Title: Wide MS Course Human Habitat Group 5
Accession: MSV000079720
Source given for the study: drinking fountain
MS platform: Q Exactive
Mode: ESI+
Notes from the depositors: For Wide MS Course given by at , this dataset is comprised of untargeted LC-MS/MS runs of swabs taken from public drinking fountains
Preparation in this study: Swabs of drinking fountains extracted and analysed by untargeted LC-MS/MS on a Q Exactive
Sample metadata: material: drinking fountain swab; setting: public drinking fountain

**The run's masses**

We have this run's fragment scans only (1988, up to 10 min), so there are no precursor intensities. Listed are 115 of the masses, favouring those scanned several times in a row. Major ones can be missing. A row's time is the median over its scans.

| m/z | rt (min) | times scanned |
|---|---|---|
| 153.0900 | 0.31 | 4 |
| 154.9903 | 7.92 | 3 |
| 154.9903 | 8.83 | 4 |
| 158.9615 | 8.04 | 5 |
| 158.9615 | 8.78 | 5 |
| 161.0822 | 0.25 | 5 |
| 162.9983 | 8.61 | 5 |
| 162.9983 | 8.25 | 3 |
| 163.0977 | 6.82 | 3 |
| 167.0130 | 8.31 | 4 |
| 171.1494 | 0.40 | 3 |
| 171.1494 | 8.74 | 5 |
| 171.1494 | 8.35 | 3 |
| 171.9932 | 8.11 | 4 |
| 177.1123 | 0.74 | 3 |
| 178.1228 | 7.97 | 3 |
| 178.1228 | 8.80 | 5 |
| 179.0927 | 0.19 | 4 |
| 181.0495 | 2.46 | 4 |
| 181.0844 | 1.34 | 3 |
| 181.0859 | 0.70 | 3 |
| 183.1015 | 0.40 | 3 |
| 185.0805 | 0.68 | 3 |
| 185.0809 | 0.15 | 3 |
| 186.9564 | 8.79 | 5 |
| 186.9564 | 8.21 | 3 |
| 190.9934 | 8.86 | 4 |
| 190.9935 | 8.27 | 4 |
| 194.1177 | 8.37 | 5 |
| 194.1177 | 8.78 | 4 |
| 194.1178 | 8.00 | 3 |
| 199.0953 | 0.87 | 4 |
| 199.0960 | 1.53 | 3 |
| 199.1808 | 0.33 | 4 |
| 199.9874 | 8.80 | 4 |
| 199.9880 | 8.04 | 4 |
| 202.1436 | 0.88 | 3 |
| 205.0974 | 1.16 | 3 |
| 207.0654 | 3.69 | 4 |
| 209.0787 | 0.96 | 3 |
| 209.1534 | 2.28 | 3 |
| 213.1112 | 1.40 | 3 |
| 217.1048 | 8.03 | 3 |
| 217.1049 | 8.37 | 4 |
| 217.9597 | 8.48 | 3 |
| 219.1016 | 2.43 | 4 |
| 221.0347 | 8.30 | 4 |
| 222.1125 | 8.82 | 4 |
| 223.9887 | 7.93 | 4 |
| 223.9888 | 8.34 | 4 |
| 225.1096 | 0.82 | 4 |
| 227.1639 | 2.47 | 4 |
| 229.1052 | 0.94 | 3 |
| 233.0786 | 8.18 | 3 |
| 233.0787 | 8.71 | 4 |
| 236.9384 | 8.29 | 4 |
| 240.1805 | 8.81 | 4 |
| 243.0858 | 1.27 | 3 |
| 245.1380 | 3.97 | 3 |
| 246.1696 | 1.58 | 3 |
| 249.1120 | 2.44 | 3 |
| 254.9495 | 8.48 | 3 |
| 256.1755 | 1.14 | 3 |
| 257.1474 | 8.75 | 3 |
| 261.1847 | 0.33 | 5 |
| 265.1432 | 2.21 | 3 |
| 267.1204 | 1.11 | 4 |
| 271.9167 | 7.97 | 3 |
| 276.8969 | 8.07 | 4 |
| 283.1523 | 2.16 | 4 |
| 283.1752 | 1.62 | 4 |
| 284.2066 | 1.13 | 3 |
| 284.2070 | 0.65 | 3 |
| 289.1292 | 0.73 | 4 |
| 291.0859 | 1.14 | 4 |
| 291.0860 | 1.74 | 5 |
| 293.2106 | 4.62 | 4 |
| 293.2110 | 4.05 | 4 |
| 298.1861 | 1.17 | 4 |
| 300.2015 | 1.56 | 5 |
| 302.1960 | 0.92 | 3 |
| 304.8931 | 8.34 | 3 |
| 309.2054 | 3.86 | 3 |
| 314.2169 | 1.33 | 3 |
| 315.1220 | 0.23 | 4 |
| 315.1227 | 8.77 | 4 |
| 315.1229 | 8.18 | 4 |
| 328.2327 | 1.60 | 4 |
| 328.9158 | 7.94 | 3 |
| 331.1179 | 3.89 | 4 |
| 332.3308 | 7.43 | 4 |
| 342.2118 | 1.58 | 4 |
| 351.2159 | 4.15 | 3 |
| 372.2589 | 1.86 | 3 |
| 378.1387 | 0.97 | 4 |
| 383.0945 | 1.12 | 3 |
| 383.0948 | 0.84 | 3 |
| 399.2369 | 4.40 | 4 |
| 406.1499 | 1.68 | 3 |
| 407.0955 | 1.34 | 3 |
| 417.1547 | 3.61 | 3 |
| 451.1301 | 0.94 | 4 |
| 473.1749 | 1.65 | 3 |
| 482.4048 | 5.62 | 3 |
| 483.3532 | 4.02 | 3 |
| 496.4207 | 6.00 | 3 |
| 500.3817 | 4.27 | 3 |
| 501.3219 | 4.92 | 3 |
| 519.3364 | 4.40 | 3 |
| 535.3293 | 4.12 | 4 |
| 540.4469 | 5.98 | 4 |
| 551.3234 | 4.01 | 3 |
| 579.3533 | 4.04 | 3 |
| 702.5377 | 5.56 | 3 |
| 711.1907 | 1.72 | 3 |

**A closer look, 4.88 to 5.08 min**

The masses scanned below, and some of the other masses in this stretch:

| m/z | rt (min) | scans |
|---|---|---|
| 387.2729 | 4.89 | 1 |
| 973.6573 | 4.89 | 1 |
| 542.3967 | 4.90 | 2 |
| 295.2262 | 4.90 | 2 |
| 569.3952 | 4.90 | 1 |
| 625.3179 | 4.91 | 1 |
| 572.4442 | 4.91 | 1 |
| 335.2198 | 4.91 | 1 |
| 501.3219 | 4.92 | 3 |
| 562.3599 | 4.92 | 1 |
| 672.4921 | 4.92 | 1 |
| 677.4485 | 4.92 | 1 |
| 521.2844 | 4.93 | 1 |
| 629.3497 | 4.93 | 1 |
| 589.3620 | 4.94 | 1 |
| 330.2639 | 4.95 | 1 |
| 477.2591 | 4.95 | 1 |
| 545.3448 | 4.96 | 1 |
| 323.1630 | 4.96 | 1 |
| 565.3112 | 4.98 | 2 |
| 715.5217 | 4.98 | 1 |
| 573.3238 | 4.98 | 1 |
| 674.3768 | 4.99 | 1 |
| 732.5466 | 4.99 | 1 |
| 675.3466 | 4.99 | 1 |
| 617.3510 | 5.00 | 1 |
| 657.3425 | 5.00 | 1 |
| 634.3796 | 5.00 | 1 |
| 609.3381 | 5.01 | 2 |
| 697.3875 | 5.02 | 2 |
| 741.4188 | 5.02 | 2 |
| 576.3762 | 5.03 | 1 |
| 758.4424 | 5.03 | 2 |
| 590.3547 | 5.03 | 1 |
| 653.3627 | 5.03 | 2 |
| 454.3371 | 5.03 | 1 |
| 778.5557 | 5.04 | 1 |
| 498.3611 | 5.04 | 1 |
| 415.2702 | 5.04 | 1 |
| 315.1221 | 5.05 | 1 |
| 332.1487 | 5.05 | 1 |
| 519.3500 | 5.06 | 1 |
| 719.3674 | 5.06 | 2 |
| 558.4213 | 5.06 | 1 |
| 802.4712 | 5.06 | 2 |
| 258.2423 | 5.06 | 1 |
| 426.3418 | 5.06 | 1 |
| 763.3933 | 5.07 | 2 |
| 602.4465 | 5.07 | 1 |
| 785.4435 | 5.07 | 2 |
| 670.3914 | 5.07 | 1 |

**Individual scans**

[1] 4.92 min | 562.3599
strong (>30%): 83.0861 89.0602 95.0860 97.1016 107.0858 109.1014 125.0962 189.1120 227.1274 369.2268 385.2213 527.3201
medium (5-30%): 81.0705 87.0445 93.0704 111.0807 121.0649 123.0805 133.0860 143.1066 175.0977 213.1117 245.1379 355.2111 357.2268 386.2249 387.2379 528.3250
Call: Ion formula probably C28H52NO10+.
Peak assignments: 527.3201 = C28H47O9+ loss of H2O + NH3; 387.2379 = C20H35O7+; 385.2213 = C20H33O7+; 369.2268 = C20H33O6+; 357.2268 = C19H33O6+; 355.2111 = C19H31O6+; 245.1379 = C12H21O5+; 227.1274 = C12H19O4+; 213.1117 = C11H17O4+; 189.1120 = C9H17O4+; 143.1066 = C8H15O2+; 125.0962 = C8H13O+; 123.0805 = C8H11O+; 121.0649 = C8H9O+; 111.0807 = C7H11O+; 109.1014 = C8H13+; 107.0858 = C8H11+; 97.1016 = C7H13+; 95.0860 = C7H11+; 93.0704 = C7H9+; 89.0602 = C4H9O2+; 87.0445 = C4H7O2+; 83.0861 = C6H11+; 81.0705 = C6H9+

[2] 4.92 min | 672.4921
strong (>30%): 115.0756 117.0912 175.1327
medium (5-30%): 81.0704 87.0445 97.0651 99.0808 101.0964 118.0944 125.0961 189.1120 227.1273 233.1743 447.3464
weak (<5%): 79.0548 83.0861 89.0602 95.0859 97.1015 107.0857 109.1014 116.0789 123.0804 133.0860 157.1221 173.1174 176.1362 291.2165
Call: Ion C33H70NO12+, likely [M+NH4]+ of C33H66O12; structure open. This scan alone may not settle the call. (p = 0.78).
Chance of each structure for C33H66O12 [M+NH4]+: CC(O)COC(C)COC(C)COC(C)COC(C)COC(C)COC(C)COC(C)COC(C)COC(C)COCC1CO1 (in silico), p=11%; none of these, p=89%
Peak assignments: 233.1743 = C12H25O4+; 227.1273 = C12H19O4+; 189.1120 = C9H17O4+; 175.1327 = C9H19O3+; 173.1174 = C9H17O3+; 125.0961 = C8H13O+; 123.0804 = C8H11O+; 117.0912 = C6H13O2+; 115.0756 = C6H11O2+; 107.0857 = C8H11+; 101.0964 = C6H13O+; 99.0808 = C6H11O+; 97.0651 = C6H9O+; 95.0859 = C7H11+; 89.0602 = C4H9O2+; 87.0445 = C4H7O2+; 81.0704 = C6H9+

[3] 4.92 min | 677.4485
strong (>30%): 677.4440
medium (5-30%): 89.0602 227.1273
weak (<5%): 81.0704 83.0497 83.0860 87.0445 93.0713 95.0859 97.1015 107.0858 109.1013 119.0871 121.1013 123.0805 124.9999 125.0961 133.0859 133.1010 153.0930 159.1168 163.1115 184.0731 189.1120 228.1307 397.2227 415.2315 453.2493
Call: Comes out with scan 2, and the two masses fit one molecule, C33H66O12, as [M+NH4]+ there and [M+Na]+ here. Without that clue: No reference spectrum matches. Ranked ion formulas (unconfirmed): C36H61N4O8+, score 0.09. Small ions: 159.1168 C12H15+, 125.0961 C8H13O+, 123.0805 C8H11O+, 121.1013 C9H13+, 109.1013 C8H13+, 107.0858 C8H11+, 97.1015 C7H13+, 95.0859 C7H11+, 89.0602 C4H9O2+, 87.0445 C4H7O2+, 83.0860 C6H11+, 83.0497 C5H7O+, 81.0704 C6H9+. Possible markers: 89.0602 (polyethylene glycol unit).

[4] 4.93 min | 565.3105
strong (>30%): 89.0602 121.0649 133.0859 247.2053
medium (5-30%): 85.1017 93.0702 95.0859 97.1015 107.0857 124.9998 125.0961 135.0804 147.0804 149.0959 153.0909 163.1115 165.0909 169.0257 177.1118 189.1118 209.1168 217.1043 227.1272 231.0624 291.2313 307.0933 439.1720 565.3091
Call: Ion C27H50O10P+, likely [M+H]+ of C27H49O10P; structure open. (p = 0.71).
Chance of each structure for C27H49O10P [M+H]+: CCCCCCCCCc1ccc(OCCOCCOCCOCCOCCOCCOP(=O)(O)O)cc1, p=37%; CCCCCCCCCc1ccccc1OCCOCCOCCOCCOCCOCCOP(=O)(O)O, p=12%; CC(C)CC(C)CC(C)c1ccccc1OCCOCCOCCOCCOCCOCCOP(=O)(O)O, p=4%; none of these, p=47%
Peak assignments: 565.3091 = C27H50O10P+ precursor; 439.1720 = C18H32O10P+; 307.0933 = C12H20O7P+; 291.2313 = C19H31O2+; 247.2053 = C17H27O+; 231.0624 = C6H16O7P+; 227.1272 = C12H19O4+; 209.1168 = C12H17O3+; 189.1118 = C9H17O4+; 177.1118 = C8H17O4+; 169.0257 = C4H10O5P+; 165.0909 = C10H13O2+; 163.1115 = C11H15O+; 153.0909 = C9H13O2+; 149.0959 = C10H13O+; 147.0804 = C10H11O+; 135.0804 = C9H11O+; 125.0961 = C8H13O+; 124.9998 = C2H6O4P+; 121.0649 = C8H9O+; 107.0857 = C8H11+; 97.1015 = C7H13+; 95.0859 = C7H11+; 93.0702 = C7H9+; 89.0602 = C4H9O2+; 85.1017 = C6H13+

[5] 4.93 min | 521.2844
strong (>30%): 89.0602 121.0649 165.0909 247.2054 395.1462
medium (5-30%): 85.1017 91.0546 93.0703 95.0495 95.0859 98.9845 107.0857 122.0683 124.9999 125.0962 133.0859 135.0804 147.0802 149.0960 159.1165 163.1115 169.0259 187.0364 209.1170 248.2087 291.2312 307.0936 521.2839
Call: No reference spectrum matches. Ranked ion formulas (unconfirmed): C25H46O9P+, score 0.20. Small ions: 159.1165 C12H15+, 125.0962 C8H13O+, 121.0649 C8H9O+, 107.0857 C8H11+, 95.0859 C7H11+, 95.0495 C6H7O+, 93.0703 C7H9+, 91.0546 C7H7+, 89.0602 C4H9O2+, 85.1017 C6H13+. Possible markers: 89.0602 (polyethylene glycol unit).

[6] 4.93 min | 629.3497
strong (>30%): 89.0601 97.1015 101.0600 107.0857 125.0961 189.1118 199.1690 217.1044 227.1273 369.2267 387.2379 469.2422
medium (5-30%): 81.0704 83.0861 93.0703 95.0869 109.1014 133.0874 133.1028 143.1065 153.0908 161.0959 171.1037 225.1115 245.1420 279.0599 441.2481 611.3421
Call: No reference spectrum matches. Formula: undetermined. Small ions: 125.0961 C8H13O+, 109.1014 C8H13+, 107.0857 C8H11+, 101.0600 C5H9O2+, 97.1015 C7H13+, 93.0703 C7H9+, 89.0601 C4H9O2+, 83.0861 C6H11+, 81.0704 C6H9+. Possible markers: 89.0601 (polyethylene glycol unit).

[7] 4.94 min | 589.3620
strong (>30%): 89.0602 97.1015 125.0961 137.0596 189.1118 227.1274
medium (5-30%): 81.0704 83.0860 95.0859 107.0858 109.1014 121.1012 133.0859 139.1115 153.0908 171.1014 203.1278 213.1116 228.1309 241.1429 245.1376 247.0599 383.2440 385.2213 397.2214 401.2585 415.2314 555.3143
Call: Ion formula probably C30H53O11+.
Peak assignments: 555.3143 = C29H47O10+; 415.2314 = C21H35O8+; 397.2214 = C21H33O7+; 385.2213 = C20H33O7+; 383.2440 = C21H35O6+; 247.0599 = C13H11O5+; 245.1376 = C12H21O5+; 241.1429 = C13H21O4+; 227.1274 = C12H19O4+; 213.1116 = C11H17O4+; 203.1278 = C10H19O4+; 189.1118 = C9H17O4+; 171.1014 = C9H15O3+; 153.0908 = C9H13O2+; 139.1115 = C9H15O+; 137.0596 = C8H9O2+; 125.0961 = C8H13O+; 121.1012 = C9H13+; 109.1014 = C8H13+; 107.0858 = C8H11+; 97.1015 = C7H13+; 95.0859 = C7H11+; 89.0602 = C4H9O2+; 83.0860 = C6H11+; 81.0704 = C6H9+

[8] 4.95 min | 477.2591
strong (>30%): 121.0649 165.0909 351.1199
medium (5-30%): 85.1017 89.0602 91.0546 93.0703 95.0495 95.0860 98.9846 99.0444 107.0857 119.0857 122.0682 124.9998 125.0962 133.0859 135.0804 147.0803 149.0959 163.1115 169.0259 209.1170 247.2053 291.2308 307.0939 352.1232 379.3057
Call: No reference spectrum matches. Ranked ion formulas (unconfirmed): C25H37N2O7+, score 0.40; C23H42O8P+, score 0.19. Small ions: 125.0962 C8H13O+, 121.0649 C8H9O+, 119.0857 C9H11+, 107.0857 C8H11+, 99.0444 C5H7O2+, 95.0860 C7H11+, 95.0495 C6H7O+, 93.0703 C7H9+, 91.0546 C7H7+, 89.0602 C4H9O2+, 85.1017 C6H13+. Possible markers: 89.0602 (polyethylene glycol unit).

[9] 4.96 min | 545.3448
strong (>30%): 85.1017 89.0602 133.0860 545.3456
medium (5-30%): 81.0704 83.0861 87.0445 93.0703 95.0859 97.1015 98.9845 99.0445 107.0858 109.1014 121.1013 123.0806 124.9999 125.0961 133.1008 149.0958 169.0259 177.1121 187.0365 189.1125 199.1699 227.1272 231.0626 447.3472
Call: Ion formula probably C30H50NaO7+. Another ion of the same compound would help confirm this. (p = 0.54).
Peak assignments: 545.3456 = C30H50NaO7+ precursor; 447.3472 = C28H47O4+ loss of C2H3NaO3; 231.0626 = C11H12NaO4+; 227.1272 = C12H19O4+; 199.1699 = C12H23O2+; 189.1125 = C9H17O4+; 187.0365 = C9H8NaO3+; 169.0259 = C9H6NaO2+; 149.0958 = C10H13O+; 125.0961 = C8H13O+; 123.0806 = C8H11O+; 121.1013 = C9H13+; 109.1014 = C8H13+; 107.0858 = C8H11+; 99.0445 = C5H7O2+; 97.1015 = C7H13+; 95.0859 = C7H11+; 93.0703 = C7H9+; 87.0445 = C4H7O2+; 85.1017 = C6H13+; 83.0861 = C6H11+; 81.0704 = C6H9+

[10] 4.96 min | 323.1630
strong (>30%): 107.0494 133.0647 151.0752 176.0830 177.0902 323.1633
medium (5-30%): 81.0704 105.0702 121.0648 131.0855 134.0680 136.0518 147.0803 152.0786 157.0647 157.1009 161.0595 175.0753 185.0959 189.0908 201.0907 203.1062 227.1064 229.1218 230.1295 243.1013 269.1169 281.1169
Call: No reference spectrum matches. Ranked ion formulas (unconfirmed): C21H23O3+, score 0.76. If C21H23O3+: assigned ions: 281.1169 C18H17O3+, 269.1169 C17H17O3+, 243.1013 C15H15O3+, 229.1218 C15H17O2+, 227.1064 C15H15O2+, 203.1062 C13H15O2+, 201.0907 C13H13O2+, 189.0908 C12H13O2+, 185.0959 C13H13O+, 177.0902 C11H13O2+, 175.0753 C11H11O2+, 161.0595 C10H9O2+, 157.1009 C12H13+, 157.0647 C11H9O+, 151.0752 C9H11O2+, 147.0803 C10H11O+, 133.0647 C9H9O+, 131.0855 C10H11+, 121.0648 C8H9O+, 107.0494 C7H7O+, 105.0702 C8H9+, 81.0704 C6H9+. Losses from the precursor: C3H6 to 281.1169.

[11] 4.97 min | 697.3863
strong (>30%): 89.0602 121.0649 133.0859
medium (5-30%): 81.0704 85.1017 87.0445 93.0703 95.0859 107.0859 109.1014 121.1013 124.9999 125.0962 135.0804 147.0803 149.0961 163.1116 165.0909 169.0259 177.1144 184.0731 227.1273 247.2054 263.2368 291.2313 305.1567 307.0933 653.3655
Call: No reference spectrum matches. Formula: undetermined. Small ions: 149.0961 C10H13O+, 125.0962 C8H13O+, 121.1013 C9H13+, 121.0649 C8H9O+, 109.1014 C8H13+, 107.0859 C8H11+, 95.0859 C7H11+, 93.0703 C7H9+, 89.0602 C4H9O2+, 87.0445 C4H7O2+, 85.1017 C6H13+, 81.0704 C6H9+. Possible markers: 89.0602 (polyethylene glycol unit).

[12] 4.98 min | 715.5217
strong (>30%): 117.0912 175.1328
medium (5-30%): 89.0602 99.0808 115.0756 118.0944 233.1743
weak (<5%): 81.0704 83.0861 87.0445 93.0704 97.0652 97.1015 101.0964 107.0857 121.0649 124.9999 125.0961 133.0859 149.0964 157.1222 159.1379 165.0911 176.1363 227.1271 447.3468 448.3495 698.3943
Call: Tentatively PPG (12), CC(O)COC(C)COC(C)COC(C)COC(C)COC(C)COC(C)COC(C)COC(C)COC(C)COC(C)COC(C)CO (C36H74O13, [M+H]+). (p = 0.67). Class: Organooxygen compounds.
Chance of each structure for C36H74O13 [M+H]+: PPG (12), CC(O)COC(C)COC(C)COC(C)COC(C)COC(C)COC(C)COC(C)COC(C)COC(C)COC(C)COC(C)CO, p=67%; none of these, p=33%
Peak assignments: 233.1743 = C12H25O4+; 175.1328 = C9H19O3+; 117.0912 = C6H13O2+; 115.0756 = C6H11O2+; 101.0964 = C6H13O+; 99.0808 = C6H11O+; 89.0602 = C4H9O2+

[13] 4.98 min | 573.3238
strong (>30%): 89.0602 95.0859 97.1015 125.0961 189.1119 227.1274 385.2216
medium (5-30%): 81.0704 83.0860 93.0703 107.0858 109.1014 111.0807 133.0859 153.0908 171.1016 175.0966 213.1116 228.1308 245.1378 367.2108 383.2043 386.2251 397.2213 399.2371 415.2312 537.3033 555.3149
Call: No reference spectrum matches. Ranked ion formulas (unconfirmed): C29H49O11+, score 0.49. Losses from the precursor: H2O to 555.3149, 2 H2O to 537.3033. Small ions: 125.0961 C8H13O+, 111.0807 C7H11O+, 109.1014 C8H13+, 107.0858 C8H11+, 97.1015 C7H13+, 95.0859 C7H11+, 93.0703 C7H9+, 89.0602 C4H9O2+, 83.0860 C6H11+, 81.0704 C6H9+. Possible markers: 89.0602 (polyethylene glycol unit).

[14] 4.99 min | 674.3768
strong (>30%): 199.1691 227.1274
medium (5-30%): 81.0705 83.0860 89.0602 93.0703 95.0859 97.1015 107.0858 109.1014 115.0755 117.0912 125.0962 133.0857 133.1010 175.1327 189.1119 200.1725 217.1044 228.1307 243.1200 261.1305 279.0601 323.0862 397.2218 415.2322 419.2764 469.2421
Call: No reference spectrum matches. Formula: undetermined. Small ions: 125.0962 C8H13O+, 117.0912 C6H13O2+, 115.0755 C6H11O2+, 109.1014 C8H13+, 107.0858 C8H11+, 97.1015 C7H13+, 95.0859 C7H11+, 93.0703 C7H9+, 89.0602 C4H9O2+, 83.0860 C6H11+, 81.0705 C6H9+. Possible markers: 89.0602 (polyethylene glycol unit).

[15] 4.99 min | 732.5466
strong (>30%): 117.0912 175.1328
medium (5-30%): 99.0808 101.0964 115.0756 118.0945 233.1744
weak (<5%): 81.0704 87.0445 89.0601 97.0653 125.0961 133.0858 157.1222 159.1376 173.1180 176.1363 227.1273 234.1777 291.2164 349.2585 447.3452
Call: Appears at about the same time as scan 12, and the two masses fit one molecule, C36H74O13, as [M+H]+ there and [M+NH4]+ here. Tentatively PPG (12), CC(O)COC(C)COC(C)COC(C)COC(C)COC(C)COC(C)COC(C)COC(C)COC(C)COC(C)COC(C)CO (C36H74O13, [M+NH4]+). (p = 0.69). Class: Organooxygen compounds.
Chance of each structure for C36H74O13 [M+NH4]+: PPG (12), CC(O)COC(C)COC(C)COC(C)COC(C)COC(C)COC(C)COC(C)COC(C)COC(C)COC(C)COC(C)CO, p=69%; OCCCOCCCOCCCOCCCOCCCOCCCOCCCOCCCOCCCOCCCOCCCOCCCO, p=5%; none of these, p=26%
Peak assignments: 291.2164 = C15H31O5+; 233.1744 = C12H25O4+; 175.1328 = C9H19O3+; 117.0912 = C6H13O2+; 115.0756 = C6H11O2+; 101.0964 = C6H13O+; 99.0808 = C6H11O+

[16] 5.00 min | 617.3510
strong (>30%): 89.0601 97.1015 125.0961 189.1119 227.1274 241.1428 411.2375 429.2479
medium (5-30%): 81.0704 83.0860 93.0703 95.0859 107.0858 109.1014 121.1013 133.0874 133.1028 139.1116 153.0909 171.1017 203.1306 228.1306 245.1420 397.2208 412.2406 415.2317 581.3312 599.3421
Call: Ion formula probably C31H53O12+.
Peak assignments: 599.3421 = C31H51O11+ loss of H2O; 581.3312 = C31H49O10+ loss of 2 H2O; 429.2479 = C22H37O8+; 415.2317 = C21H35O8+; 411.2375 = C22H35O7+; 397.2208 = C21H33O7+; 241.1428 = C13H21O4+; 227.1274 = C12H19O4+; 189.1119 = C9H17O4+; 171.1017 = C9H15O3+; 153.0909 = C9H13O2+; 139.1116 = C9H15O+; 125.0961 = C8H13O+; 121.1013 = C9H13+; 109.1014 = C8H13+; 107.0858 = C8H11+; 97.1015 = C7H13+; 95.0859 = C7H11+; 93.0703 = C7H9+; 89.0601 = C4H9O2+; 83.0860 = C6H11+; 81.0704 = C6H9+

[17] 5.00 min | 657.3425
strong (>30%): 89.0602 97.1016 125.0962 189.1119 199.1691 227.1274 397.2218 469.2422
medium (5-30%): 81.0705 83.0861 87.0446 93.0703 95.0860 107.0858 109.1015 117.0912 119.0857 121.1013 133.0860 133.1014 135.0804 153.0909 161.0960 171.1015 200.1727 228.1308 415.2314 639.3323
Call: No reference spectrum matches. Ranked ion formulas (unconfirmed): C40H49O8+, score 0.67. The first would be C40H48O8 as [M+H]+. If C40H49O8+: peaks explained: 639.3323 C40H47O7+, 415.2314 C21H35O8+, 397.2218 C21H33O7+, 227.1274 C12H19O4+, 199.1691 C12H23O2+, 189.1119 C9H17O4+, 171.1015 C9H15O3+, 161.0960 C11H13O+, 153.0909 C9H13O2+, 135.0804 C9H11O+, 125.0962 C8H13O+, 121.1013 C9H13+, 119.0857 C9H11+, 117.0912 C6H13O2+, 109.1015 C8H13+, 107.0858 C8H11+, 97.1016 C7H13+, 95.0860 C7H11+, 93.0703 C7H9+, 87.0446 C4H7O2+, 83.0861 C6H11+, 81.0705 C6H9+. Losses from the precursor: H2O to 639.3323.

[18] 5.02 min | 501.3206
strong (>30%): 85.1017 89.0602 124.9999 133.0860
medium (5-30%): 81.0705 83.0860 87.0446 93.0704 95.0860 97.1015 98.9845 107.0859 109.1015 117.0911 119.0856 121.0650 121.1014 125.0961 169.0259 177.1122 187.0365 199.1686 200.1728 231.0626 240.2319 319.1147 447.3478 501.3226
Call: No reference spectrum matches. Formula: undetermined. Small ions: 125.0961 C8H13O+, 121.1014 C9H13+, 121.0650 C8H9O+, 119.0856 C9H11+, 117.0911 C6H13O2+, 109.1015 C8H13+, 107.0859 C8H11+, 97.1015 C7H13+, 95.0860 C7H11+, 93.0704 C7H9+, 89.0602 C4H9O2+, 87.0446 C4H7O2+, 85.1017 C6H13+, 83.0860 C6H11+, 81.0705 C6H9+. Possible markers: 89.0602 (polyethylene glycol unit).

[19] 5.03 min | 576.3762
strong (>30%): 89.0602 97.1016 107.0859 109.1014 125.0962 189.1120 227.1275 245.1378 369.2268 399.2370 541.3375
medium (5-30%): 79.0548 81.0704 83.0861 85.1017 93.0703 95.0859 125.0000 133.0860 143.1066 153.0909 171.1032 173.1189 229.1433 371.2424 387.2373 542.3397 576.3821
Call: Ion formula probably C29H54NO10+.
Peak assignments: 541.3375 = C29H49O9+ loss of H2O + NH3; 399.2370 = C21H35O7+; 387.2373 = C20H35O7+; 371.2424 = C20H35O6+; 369.2268 = C20H33O6+; 245.1378 = C12H21O5+; 229.1433 = C12H21O4+; 227.1275 = C12H19O4+; 189.1120 = C9H17O4+; 153.0909 = C9H13O2+; 143.1066 = C8H15O2+; 125.0962 = C8H13O+; 109.1014 = C8H13+; 107.0859 = C8H11+; 97.1016 = C7H13+; 95.0859 = C7H11+; 93.0703 = C7H9+; 89.0602 = C4H9O2+; 85.1017 = C6H13+; 83.0861 = C6H11+; 81.0704 = C6H9+; 79.0548 = C6H7+

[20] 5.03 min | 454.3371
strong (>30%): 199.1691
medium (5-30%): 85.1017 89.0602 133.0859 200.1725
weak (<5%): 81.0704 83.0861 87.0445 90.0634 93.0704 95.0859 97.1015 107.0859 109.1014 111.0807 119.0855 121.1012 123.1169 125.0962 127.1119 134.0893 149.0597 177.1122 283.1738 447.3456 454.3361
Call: Tentatively CCCCCCCCCC(=O)OCCOCCOCCOCCOCCOCCO (C22H44O8, [M+NH4]+). (p = 0.52). Class: Fatty Acyls.
Chance of each structure for C22H44O8 [M+NH4]+: CCCCCCCCCC(=O)OCCOCCOCCOCCOCCOCCO, p=52%; none of these, p=48%
Peak assignments: 454.3361 = C22H48NO8+ precursor; 199.1691 = C12H23O2+; 89.0602 = C4H9O2+; 85.1017 = C6H13+

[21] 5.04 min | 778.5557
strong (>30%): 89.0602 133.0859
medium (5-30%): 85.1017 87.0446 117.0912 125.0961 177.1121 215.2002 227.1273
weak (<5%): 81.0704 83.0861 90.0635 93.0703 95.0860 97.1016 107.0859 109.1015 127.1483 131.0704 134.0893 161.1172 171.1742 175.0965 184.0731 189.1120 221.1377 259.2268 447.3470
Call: Ion C37H80NO15+, likely [M+NH4]+ of C37H76O15; structure open. This scan alone may not settle the call. (p = 0.73).
Chance of each structure for C37H76O15 [M+NH4]+: CCCCCCCCCOCCOCCOCCOCCOCCOCCOCCOCCOCCOCCOCCOCCOCCOCCO, p=27%; none of these, p=73%
Peak assignments: 227.1273 = C12H19O4+; 215.2002 = C13H27O2+; 177.1121 = C8H17O4+; 131.0704 = C6H11O3+; 125.0961 = C8H13O+; 117.0912 = C6H13O2+; 97.1016 = C7H13+; 89.0602 = C4H9O2+; 87.0446 = C4H7O2+; 85.1017 = C6H13+

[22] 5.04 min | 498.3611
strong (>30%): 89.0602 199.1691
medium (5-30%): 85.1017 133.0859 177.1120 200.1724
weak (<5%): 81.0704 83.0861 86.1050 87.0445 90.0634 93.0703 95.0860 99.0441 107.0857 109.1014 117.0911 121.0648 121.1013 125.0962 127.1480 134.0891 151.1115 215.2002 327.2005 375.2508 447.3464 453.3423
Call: Tentatively CCCCCCCCCC(=O)OCCOCCOCCOCCOCCOCCOCCO (C24H48O9, [M+NH4]+). (p = 0.70). Class: Fatty Acyls.
Chance of each structure for C24H48O9 [M+NH4]+: CCCCCCCCCC(=O)OCCOCCOCCOCCOCCOCCOCCO, p=70%; none of these, p=30%
Peak assignments: 199.1691 = C12H23O2+; 177.1120 = C8H17O4+; 89.0602 = C4H9O2+; 87.0445 = C4H7O2+; 85.1017 = C6H13+

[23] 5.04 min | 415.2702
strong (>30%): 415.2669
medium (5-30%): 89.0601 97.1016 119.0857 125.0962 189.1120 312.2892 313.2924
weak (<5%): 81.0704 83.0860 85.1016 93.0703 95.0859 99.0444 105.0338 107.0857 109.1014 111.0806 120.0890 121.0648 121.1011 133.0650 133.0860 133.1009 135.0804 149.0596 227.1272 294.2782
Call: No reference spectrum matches. Formula: undetermined. Small ions: 125.0962 C8H13O+, 121.1011 C9H13+, 121.0648 C8H9O+, 119.0857 C9H11+, 111.0806 C7H11O+, 109.1014 C8H13+, 107.0857 C8H11+, 99.0444 C5H7O2+, 97.1016 C7H13+, 95.0859 C7H11+, 93.0703 C7H9+, 89.0601 C4H9O2+, 85.1016 C6H13+, 83.0860 C6H11+, 81.0704 C6H9+. Possible markers: 89.0601 (polyethylene glycol unit).

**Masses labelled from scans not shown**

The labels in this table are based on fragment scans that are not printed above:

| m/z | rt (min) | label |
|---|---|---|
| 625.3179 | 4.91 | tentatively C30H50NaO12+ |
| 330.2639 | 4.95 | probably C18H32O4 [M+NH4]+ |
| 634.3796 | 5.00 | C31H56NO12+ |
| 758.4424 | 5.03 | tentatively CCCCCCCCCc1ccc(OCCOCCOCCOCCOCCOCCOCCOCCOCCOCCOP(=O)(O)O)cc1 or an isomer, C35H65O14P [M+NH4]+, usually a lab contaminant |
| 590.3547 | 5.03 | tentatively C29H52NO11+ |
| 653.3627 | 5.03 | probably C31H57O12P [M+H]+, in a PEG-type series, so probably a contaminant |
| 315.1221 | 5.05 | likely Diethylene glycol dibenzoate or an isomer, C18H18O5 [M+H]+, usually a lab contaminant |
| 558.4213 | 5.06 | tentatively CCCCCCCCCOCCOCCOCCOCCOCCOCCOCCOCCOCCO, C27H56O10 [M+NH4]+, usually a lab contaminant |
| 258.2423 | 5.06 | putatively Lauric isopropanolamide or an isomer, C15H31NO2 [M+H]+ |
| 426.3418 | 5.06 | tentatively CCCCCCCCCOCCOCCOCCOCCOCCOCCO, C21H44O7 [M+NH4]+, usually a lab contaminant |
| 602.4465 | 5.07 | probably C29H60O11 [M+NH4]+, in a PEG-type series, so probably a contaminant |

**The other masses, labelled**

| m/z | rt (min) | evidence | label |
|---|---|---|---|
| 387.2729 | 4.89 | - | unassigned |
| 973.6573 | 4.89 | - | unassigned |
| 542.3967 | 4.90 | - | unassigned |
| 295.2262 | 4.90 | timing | probably [M+H-H2O]+ of the molecule that gives 330.2639 (C18H32O4) |
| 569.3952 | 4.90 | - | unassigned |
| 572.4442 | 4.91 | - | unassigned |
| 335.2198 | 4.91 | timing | probably [M+Na]+ of the molecule that gives 330.2639 (C18H32O4) |
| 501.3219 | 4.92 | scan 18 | unassigned |
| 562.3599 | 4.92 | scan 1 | tentatively C28H52NO10+ |
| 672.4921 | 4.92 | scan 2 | probably C33H66O12 [M+NH4]+ |
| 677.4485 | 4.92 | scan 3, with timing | probably [M+Na]+ of the molecule that gives 672.4921 (C33H66O12) |
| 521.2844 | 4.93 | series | probably an ethoxylated polymer, one of a series with steps of C2H4O |
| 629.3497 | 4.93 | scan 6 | unassigned |
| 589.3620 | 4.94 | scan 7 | tentatively C30H53O11+ |
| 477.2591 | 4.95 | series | probably an ethoxylated polymer, one of a series with steps of C2H4O |
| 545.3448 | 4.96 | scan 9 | tentatively C30H50NaO7+ |
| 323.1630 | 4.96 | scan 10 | unassigned |
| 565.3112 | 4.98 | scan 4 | probably C27H49O10P [M+H]+, in a PEG-type series, so probably a contaminant |
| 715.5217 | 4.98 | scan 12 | tentatively PPG (12), C36H74O13 [M+H]+, usually a lab contaminant |
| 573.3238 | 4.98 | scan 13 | unassigned |
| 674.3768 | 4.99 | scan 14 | unassigned |
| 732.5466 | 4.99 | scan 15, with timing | probably [M+NH4]+ of the molecule that gives 715.5217 (tentatively PPG (12)), usually a lab contaminant |
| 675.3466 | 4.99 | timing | probably [M+Na]+ of the molecule that gives 653.3627 (C31H57O12P), in a PEG-type series, so probably a contaminant |
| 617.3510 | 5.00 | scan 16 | tentatively C31H53O12+ |
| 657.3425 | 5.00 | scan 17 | unassigned |
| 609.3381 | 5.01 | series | probably an ethoxylated polymer, one of a series with steps of C2H4O |
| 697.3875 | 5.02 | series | probably an ethoxylated polymer, one of a series with steps of C2H4O |
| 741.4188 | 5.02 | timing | probably [M+H]+ of the molecule that gives 758.4424 (C35H65O14P), usually a lab contaminant |
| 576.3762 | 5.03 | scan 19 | tentatively C29H54NO10+ |
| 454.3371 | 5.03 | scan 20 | tentatively CCCCCCCCCC(=O)OCCOCCOCCOCCOCCOCCO, C22H44O8 [M+NH4]+, usually a lab contaminant |
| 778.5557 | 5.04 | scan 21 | probably C37H76O15 [M+NH4]+ |
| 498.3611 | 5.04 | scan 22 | tentatively CCCCCCCCCC(=O)OCCOCCOCCOCCOCCOCCOCCO, C24H48O9 [M+NH4]+, usually a lab contaminant |
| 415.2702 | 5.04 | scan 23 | unassigned |
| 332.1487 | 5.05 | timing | probably [M+NH4]+ of the molecule that gives 315.1221 (likely Diethylene glycol dibenzoate or an isomer), usually a lab contaminant |
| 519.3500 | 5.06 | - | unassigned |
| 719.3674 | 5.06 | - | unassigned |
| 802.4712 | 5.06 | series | probably an ethoxylated polymer, one of a series with steps of C2H4O |
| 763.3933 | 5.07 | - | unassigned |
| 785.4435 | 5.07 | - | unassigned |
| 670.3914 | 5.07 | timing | probably [M+NH4]+ of the molecule that gives 653.3627 (C31H57O12P), in a PEG-type series, so probably a contaminant |

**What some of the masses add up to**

- At 4.92 min, 2 masses probably come from one molecule, C33H66O12: 672.4921 [M+NH4]+ and 677.4485 [M+Na]+.
- At 4.95 min, 3 masses probably come from one molecule, C18H32O4: 330.2639 [M+NH4]+, 335.2198 [M+Na]+ and 295.2262 [M+H-H2O]+.
- At 4.98 min, 2 masses probably come from one molecule, tentatively PPG (12) (C36H74O13), usually a lab contaminant: 715.5217 [M+H]+ and 732.5466 [M+NH4]+.
- At 5.03 min, 2 masses probably come from one molecule, tentatively CCCCCCCCCc1ccc(OCCOCCOCCOCCOCCOCCOCCOCCOCCOCCOP(=O)(O)O)cc1 or an isomer (C35H65O14P), usually a lab contaminant: 758.4424 [M+NH4]+ and 741.4188 [M+H]+.
- At 5.03 min, 3 masses probably come from one molecule, C31H57O12P, in a PEG-type series, so probably a contaminant: 653.3627 [M+H]+, 675.3466 [M+Na]+ and 670.3914 [M+NH4]+.
- At 5.05 min, 2 masses probably come from one molecule, likely Diethylene glycol dibenzoate or an isomer (C18H18O5), usually a lab contaminant: 315.1221 [M+H]+ and 332.1487 [M+NH4]+.